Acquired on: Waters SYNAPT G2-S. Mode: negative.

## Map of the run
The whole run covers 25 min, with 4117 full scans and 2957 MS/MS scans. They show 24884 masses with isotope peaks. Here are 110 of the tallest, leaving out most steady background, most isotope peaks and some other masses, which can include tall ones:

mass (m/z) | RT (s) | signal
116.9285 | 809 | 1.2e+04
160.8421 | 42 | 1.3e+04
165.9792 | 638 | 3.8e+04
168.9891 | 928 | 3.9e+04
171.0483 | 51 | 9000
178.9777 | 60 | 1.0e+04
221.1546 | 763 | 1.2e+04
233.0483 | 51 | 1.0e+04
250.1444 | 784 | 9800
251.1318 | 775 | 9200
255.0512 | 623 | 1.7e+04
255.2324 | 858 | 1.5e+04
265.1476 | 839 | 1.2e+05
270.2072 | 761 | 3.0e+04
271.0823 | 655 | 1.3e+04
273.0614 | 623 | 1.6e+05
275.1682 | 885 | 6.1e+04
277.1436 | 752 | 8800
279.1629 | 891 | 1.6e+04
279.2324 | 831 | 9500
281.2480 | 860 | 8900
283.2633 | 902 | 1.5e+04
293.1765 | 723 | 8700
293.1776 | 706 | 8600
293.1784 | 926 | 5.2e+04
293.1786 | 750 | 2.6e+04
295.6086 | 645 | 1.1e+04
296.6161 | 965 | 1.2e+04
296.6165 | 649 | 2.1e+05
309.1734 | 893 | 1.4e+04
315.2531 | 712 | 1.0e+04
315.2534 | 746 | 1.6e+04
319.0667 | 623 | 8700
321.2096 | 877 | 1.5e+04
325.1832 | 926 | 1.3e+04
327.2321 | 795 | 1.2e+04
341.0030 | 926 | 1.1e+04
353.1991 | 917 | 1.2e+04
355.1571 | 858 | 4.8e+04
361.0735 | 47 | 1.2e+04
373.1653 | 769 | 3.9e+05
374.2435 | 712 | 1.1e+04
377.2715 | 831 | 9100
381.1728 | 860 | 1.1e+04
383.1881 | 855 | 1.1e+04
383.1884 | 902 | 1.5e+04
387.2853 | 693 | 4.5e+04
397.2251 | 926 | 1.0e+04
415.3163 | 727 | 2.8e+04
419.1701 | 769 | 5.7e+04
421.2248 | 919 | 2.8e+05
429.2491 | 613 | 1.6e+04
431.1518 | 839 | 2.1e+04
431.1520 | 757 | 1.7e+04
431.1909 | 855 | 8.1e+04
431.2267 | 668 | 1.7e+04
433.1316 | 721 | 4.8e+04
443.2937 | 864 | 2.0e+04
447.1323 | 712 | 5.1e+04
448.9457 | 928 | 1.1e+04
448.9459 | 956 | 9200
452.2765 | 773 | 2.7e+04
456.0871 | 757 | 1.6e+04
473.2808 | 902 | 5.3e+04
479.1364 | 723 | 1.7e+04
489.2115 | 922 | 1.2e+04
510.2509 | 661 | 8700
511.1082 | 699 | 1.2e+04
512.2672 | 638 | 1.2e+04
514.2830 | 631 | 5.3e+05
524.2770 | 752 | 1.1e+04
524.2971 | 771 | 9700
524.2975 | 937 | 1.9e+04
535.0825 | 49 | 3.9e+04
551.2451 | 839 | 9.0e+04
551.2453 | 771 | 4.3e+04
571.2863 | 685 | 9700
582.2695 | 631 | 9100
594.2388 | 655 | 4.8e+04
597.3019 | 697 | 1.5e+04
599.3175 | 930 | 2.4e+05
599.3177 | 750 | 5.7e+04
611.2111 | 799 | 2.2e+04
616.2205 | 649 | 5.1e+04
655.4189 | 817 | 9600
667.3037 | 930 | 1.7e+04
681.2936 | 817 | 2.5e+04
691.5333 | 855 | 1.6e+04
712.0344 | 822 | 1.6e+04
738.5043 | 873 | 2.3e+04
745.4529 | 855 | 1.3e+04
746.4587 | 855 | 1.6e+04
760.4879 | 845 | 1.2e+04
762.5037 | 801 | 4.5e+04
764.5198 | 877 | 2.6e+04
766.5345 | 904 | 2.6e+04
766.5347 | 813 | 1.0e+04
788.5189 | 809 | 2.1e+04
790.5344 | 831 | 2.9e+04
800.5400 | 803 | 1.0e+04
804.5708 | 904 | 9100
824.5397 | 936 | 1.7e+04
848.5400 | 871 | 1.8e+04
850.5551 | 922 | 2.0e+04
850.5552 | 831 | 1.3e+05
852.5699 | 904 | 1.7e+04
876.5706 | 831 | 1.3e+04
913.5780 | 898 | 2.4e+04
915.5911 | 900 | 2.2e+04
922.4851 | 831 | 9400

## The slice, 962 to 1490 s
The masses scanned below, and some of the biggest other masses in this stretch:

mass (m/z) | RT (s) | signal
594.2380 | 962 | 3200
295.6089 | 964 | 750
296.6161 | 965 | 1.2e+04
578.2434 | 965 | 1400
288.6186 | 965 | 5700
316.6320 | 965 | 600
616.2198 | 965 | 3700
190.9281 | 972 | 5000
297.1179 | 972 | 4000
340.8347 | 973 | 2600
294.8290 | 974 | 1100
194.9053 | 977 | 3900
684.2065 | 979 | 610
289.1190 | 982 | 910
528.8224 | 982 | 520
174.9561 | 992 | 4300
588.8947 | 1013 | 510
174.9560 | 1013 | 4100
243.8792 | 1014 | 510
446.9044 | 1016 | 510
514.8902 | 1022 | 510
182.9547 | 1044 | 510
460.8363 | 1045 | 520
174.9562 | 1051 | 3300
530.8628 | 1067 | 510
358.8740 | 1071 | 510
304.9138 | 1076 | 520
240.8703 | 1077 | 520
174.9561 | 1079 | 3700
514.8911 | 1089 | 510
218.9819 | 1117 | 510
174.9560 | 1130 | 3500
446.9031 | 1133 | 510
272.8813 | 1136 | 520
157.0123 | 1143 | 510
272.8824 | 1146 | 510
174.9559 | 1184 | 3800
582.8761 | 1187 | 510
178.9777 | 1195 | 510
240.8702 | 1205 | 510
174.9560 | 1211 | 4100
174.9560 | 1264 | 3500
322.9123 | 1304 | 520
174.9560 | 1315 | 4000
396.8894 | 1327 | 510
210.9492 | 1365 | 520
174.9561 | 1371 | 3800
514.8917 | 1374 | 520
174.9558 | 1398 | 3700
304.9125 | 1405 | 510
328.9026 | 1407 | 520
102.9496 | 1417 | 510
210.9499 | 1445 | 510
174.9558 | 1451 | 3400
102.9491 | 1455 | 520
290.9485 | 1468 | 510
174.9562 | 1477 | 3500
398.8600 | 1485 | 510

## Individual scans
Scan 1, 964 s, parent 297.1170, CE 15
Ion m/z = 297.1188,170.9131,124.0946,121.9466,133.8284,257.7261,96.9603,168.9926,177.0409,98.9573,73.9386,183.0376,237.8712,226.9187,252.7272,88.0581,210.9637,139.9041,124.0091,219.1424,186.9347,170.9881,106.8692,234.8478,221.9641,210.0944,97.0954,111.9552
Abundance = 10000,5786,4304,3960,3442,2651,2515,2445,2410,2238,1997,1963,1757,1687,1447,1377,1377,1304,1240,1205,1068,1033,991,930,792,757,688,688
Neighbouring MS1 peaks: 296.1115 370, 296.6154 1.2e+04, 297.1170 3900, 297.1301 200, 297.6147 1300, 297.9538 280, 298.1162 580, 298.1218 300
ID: Reads as multiply charged ion. Another ion of the same compound would help confirm this. The spectrum may be mixed.

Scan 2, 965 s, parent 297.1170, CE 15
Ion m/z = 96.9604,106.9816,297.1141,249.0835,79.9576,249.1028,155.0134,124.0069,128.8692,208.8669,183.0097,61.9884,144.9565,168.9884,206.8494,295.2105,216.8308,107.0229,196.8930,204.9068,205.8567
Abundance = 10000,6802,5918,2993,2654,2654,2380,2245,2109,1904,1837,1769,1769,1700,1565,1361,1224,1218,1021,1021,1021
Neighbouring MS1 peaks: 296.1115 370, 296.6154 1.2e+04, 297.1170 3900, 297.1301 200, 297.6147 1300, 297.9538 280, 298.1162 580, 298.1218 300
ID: Reads as multiply charged ion. Another ion of the same compound would help confirm this. The spectrum may be mixed.

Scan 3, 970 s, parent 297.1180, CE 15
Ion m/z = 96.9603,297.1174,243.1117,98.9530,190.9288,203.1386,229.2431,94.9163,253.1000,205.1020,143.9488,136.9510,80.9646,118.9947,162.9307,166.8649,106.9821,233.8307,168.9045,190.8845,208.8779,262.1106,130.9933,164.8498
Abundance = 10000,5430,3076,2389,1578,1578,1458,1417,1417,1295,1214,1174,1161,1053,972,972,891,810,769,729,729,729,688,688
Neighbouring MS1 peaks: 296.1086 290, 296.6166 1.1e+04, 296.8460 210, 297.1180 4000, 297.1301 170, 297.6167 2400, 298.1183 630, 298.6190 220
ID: Reads as multiply charged ion. Another ion of the same compound would help confirm this. The spectrum may be mixed.

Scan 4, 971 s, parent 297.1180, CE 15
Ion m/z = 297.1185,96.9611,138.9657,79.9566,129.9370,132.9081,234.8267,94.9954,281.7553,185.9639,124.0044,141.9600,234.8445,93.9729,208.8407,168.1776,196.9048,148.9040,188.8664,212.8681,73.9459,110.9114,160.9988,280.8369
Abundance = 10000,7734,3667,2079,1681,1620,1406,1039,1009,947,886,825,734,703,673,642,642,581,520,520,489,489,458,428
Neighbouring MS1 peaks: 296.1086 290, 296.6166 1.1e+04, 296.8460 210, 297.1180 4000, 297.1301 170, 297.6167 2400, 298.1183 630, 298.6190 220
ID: Reads as multiply charged ion. Another ion of the same compound would help confirm this. The spectrum may be mixed.

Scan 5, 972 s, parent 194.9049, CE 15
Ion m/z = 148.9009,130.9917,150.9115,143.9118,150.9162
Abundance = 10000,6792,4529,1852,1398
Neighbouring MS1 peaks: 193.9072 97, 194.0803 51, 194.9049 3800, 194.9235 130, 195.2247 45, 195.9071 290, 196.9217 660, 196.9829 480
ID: Neutral losses: CO2 to 150.9162, CH2O2 to 148.9009.

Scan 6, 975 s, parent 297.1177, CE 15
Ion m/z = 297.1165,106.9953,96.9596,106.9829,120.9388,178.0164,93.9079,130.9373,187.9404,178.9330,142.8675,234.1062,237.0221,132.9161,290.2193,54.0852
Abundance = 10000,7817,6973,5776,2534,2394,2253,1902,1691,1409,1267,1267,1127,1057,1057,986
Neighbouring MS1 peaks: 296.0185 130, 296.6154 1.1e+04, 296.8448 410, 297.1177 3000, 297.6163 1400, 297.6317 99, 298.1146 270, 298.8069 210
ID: Reads as multiply charged ion. Another ion of the same compound would help confirm this. The spectrum may be mixed.

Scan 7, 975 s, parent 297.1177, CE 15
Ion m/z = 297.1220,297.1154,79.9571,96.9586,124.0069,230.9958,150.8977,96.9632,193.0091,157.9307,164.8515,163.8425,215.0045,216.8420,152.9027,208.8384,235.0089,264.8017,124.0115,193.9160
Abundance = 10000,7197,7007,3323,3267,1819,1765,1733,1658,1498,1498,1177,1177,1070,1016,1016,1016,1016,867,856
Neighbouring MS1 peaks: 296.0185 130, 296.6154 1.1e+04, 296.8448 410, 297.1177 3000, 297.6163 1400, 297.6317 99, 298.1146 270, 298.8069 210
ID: Reads as multiply charged ion. Another ion of the same compound would help confirm this. The spectrum may be mixed.

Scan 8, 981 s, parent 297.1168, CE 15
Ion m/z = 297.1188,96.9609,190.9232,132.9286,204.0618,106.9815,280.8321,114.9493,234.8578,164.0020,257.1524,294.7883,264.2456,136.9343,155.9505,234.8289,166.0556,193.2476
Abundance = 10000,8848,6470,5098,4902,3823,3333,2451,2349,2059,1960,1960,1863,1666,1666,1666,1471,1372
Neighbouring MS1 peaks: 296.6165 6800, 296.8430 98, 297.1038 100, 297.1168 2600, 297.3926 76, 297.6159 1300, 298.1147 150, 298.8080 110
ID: Reads as multiply charged ion. Another ion of the same compound would help confirm this. The spectrum may be mixed.

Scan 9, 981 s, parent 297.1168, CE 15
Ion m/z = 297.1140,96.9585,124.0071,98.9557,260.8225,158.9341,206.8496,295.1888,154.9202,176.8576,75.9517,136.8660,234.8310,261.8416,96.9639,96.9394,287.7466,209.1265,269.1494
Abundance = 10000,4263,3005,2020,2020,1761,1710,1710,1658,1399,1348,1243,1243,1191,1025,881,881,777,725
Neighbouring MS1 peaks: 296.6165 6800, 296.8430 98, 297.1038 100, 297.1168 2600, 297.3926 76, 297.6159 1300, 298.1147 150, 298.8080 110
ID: Reads as multiply charged ion. Another ion of the same compound would help confirm this. The spectrum may be mixed.

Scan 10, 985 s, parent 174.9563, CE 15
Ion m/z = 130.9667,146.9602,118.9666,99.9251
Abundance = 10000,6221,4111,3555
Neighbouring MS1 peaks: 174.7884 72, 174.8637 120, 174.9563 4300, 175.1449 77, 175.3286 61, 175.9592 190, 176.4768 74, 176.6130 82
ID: Reads as inorganic or metal-containing ion. This scan alone may not settle the call.

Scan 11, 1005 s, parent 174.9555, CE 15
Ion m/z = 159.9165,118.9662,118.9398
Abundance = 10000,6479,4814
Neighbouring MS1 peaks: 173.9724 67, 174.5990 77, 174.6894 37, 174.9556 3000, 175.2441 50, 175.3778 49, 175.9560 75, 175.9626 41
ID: Best ion formula, uncertain: CH5O6P2-. Much of the strong signal is not assigned to this ion.

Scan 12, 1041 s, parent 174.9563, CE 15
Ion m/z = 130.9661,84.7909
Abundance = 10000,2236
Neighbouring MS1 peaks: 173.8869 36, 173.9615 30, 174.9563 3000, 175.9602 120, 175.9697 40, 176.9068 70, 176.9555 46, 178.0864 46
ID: Best ion formula, uncertain: CH5O6P2-. This scan alone may not settle the call.
Fragment ions: 130.9661 H5O4P2- loss of CO2

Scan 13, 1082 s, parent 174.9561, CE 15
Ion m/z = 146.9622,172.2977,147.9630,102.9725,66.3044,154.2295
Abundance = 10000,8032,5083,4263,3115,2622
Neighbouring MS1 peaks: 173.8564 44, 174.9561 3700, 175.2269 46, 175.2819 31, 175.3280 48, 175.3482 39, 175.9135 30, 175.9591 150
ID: Best ion formula, uncertain: C2H5ClO5P-. Much of the strong signal is not assigned to this ion.

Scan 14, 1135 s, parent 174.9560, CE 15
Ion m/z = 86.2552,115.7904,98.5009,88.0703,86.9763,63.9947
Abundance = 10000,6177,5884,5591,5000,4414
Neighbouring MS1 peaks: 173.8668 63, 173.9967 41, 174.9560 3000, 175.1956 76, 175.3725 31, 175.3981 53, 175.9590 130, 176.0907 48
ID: Best ion formula, uncertain: CH5O6P2-. Much of the strong signal is not assigned to this ion.

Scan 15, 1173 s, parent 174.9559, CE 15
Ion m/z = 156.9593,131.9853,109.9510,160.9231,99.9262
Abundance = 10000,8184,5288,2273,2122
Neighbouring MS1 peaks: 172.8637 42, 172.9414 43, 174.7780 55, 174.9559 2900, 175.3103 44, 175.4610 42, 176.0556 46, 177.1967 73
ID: Best ion formula, uncertain: CH5O6P2-. Much of the strong signal is not assigned to this ion.

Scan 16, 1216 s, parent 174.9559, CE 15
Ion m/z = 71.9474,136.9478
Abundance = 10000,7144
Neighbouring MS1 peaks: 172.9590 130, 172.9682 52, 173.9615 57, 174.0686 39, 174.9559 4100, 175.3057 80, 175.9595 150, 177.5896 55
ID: Best ion formula, uncertain: CH5O6P2-. This scan alone may not settle the call. Much of the strong signal is not assigned to this ion.

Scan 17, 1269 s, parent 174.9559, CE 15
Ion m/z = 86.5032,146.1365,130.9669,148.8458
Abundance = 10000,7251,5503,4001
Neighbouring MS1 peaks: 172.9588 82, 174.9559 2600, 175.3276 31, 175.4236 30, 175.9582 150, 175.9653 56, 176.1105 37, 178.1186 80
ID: Best ion formula, uncertain: CH5O6P2-. Much of the strong signal is not assigned to this ion.

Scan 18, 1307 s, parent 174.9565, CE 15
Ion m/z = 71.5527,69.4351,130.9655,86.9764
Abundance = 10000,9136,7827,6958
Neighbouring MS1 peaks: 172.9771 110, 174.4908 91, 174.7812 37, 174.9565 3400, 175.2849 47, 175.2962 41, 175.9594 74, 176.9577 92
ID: Best ion formula, uncertain: CH5O6P2-. This scan alone may not settle the call. Much of the strong signal is not assigned to this ion.

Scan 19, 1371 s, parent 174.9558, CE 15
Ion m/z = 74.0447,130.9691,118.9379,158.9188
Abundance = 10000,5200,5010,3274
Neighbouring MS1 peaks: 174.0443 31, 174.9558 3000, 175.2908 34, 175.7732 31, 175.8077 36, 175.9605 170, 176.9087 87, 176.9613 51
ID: Best ion formula, uncertain: CH5O6P2-. Much of the strong signal is not assigned to this ion.

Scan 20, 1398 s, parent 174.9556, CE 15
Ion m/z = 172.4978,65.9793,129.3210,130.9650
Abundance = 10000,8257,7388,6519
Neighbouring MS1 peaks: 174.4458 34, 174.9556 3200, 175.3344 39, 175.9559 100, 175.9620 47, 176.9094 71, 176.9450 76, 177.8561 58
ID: Best ion formula, uncertain: CH5O6P2-. This scan alone may not settle the call. Much of the strong signal is not assigned to this ion.

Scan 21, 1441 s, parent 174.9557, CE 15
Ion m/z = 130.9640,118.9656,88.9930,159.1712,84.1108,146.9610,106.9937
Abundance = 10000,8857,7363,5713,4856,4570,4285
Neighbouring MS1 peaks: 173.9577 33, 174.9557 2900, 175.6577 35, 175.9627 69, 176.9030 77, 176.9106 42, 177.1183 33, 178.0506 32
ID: Best ion formula, uncertain: CH5O6P2-. Much of the strong signal is not assigned to this ion.

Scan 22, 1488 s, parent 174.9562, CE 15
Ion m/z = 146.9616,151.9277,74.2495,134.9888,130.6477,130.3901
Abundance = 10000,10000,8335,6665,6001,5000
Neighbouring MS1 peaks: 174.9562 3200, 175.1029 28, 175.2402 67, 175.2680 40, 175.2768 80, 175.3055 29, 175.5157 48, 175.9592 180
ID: Best ion formula, uncertain: CH5O6P2-. Much of the strong signal is not assigned to this ion.

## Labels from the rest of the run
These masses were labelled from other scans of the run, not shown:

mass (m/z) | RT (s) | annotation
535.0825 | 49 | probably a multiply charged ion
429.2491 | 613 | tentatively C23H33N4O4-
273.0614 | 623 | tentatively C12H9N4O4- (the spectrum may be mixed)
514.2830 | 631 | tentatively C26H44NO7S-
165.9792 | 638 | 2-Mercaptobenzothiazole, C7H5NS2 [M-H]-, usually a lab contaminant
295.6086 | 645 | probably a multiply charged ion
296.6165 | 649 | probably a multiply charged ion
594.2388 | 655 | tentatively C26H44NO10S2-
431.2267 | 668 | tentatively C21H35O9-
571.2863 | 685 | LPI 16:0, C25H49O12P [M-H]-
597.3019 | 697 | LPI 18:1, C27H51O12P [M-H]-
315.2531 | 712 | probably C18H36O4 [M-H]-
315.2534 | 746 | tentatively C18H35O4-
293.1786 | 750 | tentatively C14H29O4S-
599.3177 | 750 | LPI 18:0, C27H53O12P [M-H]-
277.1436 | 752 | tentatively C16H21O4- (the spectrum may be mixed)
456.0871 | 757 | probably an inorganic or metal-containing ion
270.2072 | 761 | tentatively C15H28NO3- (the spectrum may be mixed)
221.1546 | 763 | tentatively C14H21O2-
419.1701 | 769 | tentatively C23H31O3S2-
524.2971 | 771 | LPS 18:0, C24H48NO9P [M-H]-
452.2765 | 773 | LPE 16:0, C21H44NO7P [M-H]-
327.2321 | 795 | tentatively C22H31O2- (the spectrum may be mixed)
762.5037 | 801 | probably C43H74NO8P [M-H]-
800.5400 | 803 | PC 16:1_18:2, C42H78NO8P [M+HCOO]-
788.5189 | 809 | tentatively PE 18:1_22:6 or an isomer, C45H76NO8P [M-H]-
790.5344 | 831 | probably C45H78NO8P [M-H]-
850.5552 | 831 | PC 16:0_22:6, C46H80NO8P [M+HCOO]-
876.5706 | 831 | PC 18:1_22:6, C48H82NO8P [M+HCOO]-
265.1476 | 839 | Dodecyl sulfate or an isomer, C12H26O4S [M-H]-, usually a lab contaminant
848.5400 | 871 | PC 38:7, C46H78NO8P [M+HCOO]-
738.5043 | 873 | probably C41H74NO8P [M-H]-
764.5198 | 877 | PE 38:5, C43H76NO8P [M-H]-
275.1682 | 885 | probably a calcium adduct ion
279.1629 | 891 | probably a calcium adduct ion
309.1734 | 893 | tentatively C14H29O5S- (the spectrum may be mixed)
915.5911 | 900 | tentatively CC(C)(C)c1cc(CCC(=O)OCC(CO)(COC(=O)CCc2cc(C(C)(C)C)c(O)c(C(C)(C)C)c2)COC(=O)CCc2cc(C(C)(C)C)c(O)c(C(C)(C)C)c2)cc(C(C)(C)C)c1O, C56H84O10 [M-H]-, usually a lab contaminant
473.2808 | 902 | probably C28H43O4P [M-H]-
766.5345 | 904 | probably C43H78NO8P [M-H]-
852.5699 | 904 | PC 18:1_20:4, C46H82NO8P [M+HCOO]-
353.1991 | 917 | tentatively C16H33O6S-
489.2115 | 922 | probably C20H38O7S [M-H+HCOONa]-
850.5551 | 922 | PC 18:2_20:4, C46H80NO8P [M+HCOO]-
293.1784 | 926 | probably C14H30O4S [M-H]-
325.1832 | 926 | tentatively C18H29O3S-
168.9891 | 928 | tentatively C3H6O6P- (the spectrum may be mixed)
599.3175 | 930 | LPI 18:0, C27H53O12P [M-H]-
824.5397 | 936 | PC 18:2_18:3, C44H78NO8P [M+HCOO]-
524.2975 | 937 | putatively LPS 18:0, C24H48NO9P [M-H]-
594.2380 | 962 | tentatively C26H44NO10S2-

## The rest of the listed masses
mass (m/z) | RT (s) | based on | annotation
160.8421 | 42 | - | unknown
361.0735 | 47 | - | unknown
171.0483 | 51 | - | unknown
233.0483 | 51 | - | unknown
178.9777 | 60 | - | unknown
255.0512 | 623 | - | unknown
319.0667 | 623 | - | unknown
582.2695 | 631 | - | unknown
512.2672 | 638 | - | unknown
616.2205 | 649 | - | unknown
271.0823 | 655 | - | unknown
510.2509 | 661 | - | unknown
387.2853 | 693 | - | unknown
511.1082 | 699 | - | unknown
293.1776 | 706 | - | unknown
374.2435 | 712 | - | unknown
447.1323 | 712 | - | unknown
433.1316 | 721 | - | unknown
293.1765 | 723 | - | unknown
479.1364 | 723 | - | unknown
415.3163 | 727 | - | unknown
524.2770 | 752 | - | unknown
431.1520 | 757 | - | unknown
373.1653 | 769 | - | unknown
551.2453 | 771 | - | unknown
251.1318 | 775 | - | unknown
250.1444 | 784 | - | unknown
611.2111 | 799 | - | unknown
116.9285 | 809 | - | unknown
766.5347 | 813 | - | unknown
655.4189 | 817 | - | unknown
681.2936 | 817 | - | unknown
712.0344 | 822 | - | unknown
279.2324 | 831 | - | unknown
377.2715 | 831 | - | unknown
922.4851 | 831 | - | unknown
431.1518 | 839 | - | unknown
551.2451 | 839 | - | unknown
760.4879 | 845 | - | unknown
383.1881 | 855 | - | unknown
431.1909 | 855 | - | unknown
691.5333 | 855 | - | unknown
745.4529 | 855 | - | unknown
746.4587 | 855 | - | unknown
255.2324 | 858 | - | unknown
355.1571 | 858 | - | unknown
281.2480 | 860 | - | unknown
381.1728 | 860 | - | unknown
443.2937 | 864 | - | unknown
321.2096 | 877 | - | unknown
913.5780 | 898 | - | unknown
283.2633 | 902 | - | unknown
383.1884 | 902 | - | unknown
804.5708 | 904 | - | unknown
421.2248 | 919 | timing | probably [M-H]- of the molecule that gives 489.2115 (C20H38O7S)
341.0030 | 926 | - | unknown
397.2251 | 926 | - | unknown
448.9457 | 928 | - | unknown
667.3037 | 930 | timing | probably [M-H+HCOONa]- of the molecule that gives 599.3175 (LPI 18:0)
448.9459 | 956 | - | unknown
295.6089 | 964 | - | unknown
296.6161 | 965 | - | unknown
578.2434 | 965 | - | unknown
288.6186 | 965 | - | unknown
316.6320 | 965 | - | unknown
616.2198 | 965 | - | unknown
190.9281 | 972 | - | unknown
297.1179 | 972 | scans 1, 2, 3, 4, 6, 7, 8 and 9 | probably a multiply charged ion
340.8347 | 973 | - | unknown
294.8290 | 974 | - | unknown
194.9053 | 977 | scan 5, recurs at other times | unknown (perhaps background, or a peak's tail)
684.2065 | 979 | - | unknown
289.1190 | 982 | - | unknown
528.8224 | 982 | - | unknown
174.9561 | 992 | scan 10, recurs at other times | probably an inorganic or metal-containing ion (perhaps background, or a peak's tail)
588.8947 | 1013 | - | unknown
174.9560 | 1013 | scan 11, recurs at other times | tentatively CH5O6P2- (the spectrum may be mixed) (perhaps background, or a peak's tail)
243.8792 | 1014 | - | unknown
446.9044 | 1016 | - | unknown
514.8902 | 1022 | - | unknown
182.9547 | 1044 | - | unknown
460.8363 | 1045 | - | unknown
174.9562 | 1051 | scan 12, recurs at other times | tentatively CH5O6P2- (perhaps background, or a peak's tail)
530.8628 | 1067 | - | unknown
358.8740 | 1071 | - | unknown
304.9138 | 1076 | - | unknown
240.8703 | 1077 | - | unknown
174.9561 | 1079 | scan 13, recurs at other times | tentatively C2H5ClO5P- (the spectrum may be mixed) (perhaps background, or a peak's tail)
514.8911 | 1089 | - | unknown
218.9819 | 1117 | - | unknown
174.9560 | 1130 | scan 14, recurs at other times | tentatively CH5O6P2- (the spectrum may be mixed) (perhaps background, or a peak's tail)
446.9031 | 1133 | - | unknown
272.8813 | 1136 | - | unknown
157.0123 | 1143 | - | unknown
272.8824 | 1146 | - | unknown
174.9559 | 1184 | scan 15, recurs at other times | tentatively CH5O6P2- (the spectrum may be mixed) (perhaps background, or a peak's tail)
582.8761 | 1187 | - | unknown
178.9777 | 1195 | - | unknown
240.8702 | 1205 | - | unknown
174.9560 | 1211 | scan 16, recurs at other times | tentatively CH5O6P2- (the spectrum may be mixed) (perhaps background, or a peak's tail)
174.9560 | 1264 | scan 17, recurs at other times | tentatively CH5O6P2- (the spectrum may be mixed) (perhaps background, or a peak's tail)
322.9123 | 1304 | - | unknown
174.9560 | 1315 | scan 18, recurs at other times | tentatively CH5O6P2- (the spectrum may be mixed) (perhaps background, or a peak's tail)
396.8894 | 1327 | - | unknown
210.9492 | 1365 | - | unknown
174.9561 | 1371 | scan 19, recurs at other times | tentatively CH5O6P2- (the spectrum may be mixed) (perhaps background, or a peak's tail)
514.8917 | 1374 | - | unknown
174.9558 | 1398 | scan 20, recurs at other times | tentatively CH5O6P2- (the spectrum may be mixed) (perhaps background, or a peak's tail)
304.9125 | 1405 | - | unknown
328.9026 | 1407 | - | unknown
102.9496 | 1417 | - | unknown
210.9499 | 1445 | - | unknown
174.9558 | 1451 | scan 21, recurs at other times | tentatively CH5O6P2- (the spectrum may be mixed) (perhaps background, or a peak's tail)
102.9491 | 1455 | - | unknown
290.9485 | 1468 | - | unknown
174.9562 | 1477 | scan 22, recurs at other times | tentatively CH5O6P2- (the spectrum may be mixed) (perhaps background, or a peak's tail)
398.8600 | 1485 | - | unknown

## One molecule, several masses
- At 922 s, 2 masses probably come from one molecule, C20H38O7S: 489.2115 [M-H+HCOONa]- and 421.2248 [M-H]-.
- At 930 s, 2 masses probably come from one molecule, LPI 18:0 (C27H53O12P): 599.3175 [M-H]- and 667.3037 [M-H+HCOONa]-.